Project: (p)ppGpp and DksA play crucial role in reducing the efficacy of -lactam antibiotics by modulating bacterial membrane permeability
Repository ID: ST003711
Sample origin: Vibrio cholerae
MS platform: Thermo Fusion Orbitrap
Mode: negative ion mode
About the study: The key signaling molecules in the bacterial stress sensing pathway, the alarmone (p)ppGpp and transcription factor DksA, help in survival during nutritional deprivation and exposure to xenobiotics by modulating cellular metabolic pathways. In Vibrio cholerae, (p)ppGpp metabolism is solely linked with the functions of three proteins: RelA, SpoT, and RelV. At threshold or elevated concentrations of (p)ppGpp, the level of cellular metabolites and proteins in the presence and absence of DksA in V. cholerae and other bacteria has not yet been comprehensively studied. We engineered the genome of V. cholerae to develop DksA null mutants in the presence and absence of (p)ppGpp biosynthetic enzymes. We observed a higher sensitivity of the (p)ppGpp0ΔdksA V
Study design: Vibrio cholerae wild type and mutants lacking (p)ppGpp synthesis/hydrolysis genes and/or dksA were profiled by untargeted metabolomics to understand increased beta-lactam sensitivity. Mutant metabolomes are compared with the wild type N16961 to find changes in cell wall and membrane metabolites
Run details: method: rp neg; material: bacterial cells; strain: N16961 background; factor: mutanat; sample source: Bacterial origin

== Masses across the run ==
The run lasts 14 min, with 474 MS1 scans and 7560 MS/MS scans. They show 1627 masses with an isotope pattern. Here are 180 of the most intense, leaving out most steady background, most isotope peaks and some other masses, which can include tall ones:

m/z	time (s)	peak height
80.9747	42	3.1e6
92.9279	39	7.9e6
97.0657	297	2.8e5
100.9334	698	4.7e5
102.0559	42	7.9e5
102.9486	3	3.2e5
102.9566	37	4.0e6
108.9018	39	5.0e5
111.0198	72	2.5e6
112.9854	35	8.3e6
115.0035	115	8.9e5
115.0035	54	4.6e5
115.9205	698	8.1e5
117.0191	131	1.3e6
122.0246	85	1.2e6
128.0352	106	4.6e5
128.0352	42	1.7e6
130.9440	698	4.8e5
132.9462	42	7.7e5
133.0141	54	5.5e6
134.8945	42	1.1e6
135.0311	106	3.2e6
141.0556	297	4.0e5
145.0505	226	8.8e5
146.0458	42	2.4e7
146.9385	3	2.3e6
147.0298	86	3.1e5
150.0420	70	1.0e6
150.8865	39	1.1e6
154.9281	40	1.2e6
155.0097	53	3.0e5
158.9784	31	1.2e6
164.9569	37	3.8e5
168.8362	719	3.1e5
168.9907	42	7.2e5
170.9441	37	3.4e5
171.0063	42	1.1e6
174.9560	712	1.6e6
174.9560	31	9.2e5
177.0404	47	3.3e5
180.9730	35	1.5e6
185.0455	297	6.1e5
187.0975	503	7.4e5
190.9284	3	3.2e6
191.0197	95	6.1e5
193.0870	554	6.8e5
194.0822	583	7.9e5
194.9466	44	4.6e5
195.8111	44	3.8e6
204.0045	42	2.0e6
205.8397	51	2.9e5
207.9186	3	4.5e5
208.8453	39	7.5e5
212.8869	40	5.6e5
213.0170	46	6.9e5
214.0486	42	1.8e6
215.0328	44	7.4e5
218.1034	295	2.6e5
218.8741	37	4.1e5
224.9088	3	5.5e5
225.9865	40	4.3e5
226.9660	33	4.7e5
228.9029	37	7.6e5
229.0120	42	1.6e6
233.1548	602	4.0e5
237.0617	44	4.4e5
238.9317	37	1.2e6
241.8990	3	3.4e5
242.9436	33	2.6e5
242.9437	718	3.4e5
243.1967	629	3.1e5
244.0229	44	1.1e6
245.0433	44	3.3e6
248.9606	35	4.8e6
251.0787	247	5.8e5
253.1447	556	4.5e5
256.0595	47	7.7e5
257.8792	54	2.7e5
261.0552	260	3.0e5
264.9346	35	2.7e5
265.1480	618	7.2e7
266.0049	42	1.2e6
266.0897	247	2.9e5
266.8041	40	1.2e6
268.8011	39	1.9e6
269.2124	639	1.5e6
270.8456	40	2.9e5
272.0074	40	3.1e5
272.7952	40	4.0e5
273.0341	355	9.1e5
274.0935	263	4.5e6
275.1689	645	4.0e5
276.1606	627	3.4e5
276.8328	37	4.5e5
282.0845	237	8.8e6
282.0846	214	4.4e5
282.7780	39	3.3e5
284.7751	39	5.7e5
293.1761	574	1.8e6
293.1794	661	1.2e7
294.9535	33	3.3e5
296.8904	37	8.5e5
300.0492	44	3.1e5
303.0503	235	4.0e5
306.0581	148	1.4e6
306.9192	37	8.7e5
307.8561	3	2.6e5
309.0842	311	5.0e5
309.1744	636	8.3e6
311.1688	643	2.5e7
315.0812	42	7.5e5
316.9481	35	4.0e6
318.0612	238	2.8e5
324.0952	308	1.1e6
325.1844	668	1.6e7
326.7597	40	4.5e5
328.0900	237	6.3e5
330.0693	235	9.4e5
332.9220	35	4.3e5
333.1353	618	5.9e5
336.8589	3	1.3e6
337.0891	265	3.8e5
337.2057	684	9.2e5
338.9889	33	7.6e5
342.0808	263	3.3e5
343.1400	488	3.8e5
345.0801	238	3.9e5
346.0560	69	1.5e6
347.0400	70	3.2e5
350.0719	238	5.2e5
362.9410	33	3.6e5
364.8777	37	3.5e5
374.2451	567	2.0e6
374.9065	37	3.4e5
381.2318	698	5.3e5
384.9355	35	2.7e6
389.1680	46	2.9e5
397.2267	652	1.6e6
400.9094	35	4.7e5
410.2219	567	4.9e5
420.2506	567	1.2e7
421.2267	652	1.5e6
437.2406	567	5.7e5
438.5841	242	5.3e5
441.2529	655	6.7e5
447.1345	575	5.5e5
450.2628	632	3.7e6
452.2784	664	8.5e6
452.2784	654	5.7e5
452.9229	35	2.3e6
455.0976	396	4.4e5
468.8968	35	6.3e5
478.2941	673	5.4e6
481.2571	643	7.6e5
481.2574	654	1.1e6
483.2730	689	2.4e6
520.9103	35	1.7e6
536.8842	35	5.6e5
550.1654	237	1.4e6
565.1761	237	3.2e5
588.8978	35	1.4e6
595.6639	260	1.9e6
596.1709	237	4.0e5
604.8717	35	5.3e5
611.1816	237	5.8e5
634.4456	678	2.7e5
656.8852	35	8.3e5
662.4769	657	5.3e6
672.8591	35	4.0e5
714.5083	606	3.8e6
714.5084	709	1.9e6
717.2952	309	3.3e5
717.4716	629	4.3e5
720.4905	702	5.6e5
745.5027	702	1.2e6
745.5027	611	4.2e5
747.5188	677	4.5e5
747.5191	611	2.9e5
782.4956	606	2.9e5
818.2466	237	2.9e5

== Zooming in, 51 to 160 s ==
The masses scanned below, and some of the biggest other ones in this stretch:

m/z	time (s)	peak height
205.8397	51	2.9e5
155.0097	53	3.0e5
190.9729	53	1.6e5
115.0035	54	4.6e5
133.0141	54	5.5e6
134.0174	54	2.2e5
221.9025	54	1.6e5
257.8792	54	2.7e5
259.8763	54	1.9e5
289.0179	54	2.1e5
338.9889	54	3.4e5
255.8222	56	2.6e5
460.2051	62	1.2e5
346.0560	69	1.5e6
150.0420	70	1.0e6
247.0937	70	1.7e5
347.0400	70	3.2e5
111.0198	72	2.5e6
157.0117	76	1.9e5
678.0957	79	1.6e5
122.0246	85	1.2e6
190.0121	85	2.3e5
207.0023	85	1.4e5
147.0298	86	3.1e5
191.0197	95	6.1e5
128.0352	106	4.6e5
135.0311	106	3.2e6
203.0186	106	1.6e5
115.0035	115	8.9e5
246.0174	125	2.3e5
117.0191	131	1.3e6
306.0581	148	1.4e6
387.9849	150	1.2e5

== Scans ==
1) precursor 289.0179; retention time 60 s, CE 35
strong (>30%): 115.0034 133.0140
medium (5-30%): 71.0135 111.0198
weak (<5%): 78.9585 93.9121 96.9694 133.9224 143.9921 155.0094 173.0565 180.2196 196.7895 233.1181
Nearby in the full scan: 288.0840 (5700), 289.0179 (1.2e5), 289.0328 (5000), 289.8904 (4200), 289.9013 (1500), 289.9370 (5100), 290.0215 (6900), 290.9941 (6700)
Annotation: No formula scored well. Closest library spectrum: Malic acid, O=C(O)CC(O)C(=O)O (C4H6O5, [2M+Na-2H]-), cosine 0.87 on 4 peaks; too weak to name it.

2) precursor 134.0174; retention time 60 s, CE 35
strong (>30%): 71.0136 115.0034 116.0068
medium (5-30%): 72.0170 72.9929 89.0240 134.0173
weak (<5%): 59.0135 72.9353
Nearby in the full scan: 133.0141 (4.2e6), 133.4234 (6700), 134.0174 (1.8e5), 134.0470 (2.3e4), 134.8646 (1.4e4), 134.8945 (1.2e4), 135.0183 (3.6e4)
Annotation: Likely Malic acid, O=C(O)CC(O)C(=O)O (C4H6O5, [M-H]-). What was isolated is the M+1 isotope of that ion.

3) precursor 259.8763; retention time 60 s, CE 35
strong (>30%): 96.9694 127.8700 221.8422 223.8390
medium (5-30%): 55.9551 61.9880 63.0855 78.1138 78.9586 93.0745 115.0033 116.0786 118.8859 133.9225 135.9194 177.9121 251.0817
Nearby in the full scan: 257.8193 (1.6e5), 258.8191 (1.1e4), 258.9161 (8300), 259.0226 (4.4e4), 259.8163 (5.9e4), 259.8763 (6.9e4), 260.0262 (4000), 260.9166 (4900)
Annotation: Likely inorganic or metal-containing ion.

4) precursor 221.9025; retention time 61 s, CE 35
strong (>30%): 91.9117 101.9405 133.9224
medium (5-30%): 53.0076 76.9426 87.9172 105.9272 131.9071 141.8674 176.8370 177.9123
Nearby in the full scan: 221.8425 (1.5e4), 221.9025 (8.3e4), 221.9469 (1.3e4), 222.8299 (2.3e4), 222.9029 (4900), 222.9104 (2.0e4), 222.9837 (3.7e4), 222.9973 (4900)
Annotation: Likely inorganic or metal-containing ion.

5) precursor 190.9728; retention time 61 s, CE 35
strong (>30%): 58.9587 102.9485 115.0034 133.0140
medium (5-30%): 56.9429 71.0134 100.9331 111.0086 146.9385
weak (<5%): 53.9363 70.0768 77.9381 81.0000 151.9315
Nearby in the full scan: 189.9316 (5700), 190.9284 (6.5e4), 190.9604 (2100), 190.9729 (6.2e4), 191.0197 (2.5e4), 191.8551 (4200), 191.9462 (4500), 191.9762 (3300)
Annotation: Composition C3H5NaO6P-; not identified further. This ion alone may not settle the call. Much of the strong signal is not assigned to this ion. The spectrum may be mixed.

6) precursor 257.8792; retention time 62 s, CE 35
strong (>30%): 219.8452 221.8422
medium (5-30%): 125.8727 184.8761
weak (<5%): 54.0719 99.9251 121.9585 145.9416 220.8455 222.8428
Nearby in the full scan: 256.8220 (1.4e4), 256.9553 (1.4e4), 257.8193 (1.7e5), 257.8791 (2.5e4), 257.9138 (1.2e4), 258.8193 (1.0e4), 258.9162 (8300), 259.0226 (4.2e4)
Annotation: Likely inorganic or metal-containing ion. The spectrum may be mixed.

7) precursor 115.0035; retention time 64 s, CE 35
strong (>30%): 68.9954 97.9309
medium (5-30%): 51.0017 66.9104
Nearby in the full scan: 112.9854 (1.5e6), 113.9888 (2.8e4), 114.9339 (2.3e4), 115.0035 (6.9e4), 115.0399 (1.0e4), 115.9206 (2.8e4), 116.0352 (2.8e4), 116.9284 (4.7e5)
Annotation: Composition C4H3O4-; not identified further. This scan alone may not settle the call. Much of the strong signal is not assigned to this ion.

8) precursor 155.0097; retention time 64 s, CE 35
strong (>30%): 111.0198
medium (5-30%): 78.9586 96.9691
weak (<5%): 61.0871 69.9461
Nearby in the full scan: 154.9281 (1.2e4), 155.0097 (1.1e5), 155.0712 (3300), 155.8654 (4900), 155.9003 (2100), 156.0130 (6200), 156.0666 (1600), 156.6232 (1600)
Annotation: Mass differences fit CO2 to 111.0198. Tentatively Orotic acid, O=C(O)c1cc(O)nc(O)n1 (C5H4N2O4, [M-H]-).
Possible structures for C5H4N2O4 [M-H]- (probability): 0.51 Orotic acid, O=C(O)c1cc(O)nc(O)n1; 0.49 none of these

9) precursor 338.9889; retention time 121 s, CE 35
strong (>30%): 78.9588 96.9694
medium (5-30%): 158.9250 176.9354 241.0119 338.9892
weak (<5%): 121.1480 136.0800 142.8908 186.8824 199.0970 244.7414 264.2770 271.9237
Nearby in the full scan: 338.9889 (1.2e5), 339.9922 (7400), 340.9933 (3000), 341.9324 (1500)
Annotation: Fragments: 96.9694 H2O4P-, 78.9588 O3P-. Ion C6H13O12P2-, likely [M-H]- of C6H14O12P2; structure open. Likely class: Organooxygen compounds.

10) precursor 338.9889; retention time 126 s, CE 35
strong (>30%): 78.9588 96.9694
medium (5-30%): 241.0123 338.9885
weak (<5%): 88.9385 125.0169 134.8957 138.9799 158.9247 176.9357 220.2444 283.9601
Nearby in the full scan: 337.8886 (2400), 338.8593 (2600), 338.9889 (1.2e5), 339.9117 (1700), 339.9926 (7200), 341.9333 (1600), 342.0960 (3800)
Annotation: Peaks explained: 241.0123 C6H10O8P-, 96.9694 H2O4P-, 78.9588 O3P-. Ion C6H13O12P2-, likely [M-H]- of C6H14O12P2; structure open. Likely class: Organooxygen compounds.

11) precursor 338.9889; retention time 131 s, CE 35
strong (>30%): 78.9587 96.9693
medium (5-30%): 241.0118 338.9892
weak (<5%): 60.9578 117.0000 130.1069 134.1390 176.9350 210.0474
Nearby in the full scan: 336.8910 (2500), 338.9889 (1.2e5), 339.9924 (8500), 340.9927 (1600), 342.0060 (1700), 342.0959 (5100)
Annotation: Assigned product ions: 241.0118 C6H10O8P-, 96.9693 H2O4P-, 78.9587 O3P-. Ion C6H13O12P2-, likely [M-H]- of C6H14O12P2; structure open. Likely class: Organooxygen compounds.

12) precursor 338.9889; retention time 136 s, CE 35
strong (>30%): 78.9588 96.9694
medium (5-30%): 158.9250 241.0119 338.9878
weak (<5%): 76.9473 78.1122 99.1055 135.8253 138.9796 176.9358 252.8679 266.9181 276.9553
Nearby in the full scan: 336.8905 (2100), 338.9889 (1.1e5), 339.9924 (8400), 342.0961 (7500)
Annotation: Assigned product ions: 241.0119 C6H10O8P-, 96.9694 H2O4P-, 78.9588 O3P-. Ion C6H13O12P2-, likely [M-H]- of C6H14O12P2; structure open. Likely class: Organooxygen compounds.

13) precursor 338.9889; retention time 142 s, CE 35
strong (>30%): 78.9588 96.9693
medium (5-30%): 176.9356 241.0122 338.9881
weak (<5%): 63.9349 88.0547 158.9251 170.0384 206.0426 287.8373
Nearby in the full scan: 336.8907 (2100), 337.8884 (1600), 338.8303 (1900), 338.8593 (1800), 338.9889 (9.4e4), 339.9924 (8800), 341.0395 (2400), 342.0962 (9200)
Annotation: Assigned ions: 241.0122 C6H10O8P-, 96.9693 H2O4P-, 78.9588 O3P-. Ion C6H13O12P2-, likely [M-H]- of C6H14O12P2; structure open. Likely class: Organooxygen compounds.

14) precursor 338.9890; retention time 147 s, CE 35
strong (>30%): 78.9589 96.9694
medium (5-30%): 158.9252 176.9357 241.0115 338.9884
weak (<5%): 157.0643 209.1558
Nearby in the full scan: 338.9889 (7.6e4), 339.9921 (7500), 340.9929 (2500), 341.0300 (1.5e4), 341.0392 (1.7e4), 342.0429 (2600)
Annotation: Fragments: 241.0115 C6H10O8P-, 96.9694 H2O4P-, 78.9589 O3P-. Ion C6H13O12P2-, likely [M-H]- of C6H14O12P2; structure open. Likely class: Organooxygen compounds.

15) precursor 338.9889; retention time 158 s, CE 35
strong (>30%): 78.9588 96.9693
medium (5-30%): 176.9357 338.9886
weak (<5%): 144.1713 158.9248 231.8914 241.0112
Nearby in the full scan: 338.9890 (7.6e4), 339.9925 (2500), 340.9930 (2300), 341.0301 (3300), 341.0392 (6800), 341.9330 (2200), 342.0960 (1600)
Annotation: Assigned product ions: 241.0112 C6H10O8P-, 96.9693 H2O4P-, 78.9588 O3P-. Ion C6H13O12P2-, likely [M-H]- of C6H14O12P2; structure open. Likely class: Organooxygen compounds.

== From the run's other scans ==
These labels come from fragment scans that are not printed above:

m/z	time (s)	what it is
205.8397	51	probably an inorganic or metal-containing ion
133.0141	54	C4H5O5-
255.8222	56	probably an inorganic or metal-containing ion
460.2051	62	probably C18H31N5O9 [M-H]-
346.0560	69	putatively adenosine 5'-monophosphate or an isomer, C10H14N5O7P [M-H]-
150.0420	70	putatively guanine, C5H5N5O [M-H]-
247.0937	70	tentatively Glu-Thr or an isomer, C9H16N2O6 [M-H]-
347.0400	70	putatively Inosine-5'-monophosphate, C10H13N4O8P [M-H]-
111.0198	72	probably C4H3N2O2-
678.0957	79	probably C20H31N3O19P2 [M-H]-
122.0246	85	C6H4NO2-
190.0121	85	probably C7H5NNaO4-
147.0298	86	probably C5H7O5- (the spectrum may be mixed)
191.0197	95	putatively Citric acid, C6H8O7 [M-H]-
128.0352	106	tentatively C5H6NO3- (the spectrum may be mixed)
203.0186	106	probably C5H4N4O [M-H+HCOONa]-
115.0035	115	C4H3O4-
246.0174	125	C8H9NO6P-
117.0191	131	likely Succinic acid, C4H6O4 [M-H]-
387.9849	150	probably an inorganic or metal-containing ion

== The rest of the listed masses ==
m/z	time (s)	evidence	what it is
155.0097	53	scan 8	tentatively Orotic acid, C5H4N2O4 [M-H]-
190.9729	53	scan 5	probably C3H5NaO6P- (the spectrum may be mixed)
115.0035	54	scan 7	probably C4H3O4- (the spectrum may be mixed)
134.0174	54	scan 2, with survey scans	probably an isotope peak of 133.0141
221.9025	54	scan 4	probably an inorganic or metal-containing ion
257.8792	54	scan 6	probably an inorganic or metal-containing ion
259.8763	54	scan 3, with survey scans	probably an isotope peak of 257.8792
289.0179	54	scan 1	unknown
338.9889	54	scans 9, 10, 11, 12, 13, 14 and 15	probably C6H14O12P2 [M-H]-
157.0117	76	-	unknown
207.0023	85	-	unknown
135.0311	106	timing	probably [M-H]- of the molecule that gives 203.0186 (C5H4N4O)
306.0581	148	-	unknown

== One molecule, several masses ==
- At 106 s, 2 masses probably come from one molecule, C5H4N4O: 203.0186 [M-H+HCOONa]- and 135.0311 [M-H]-.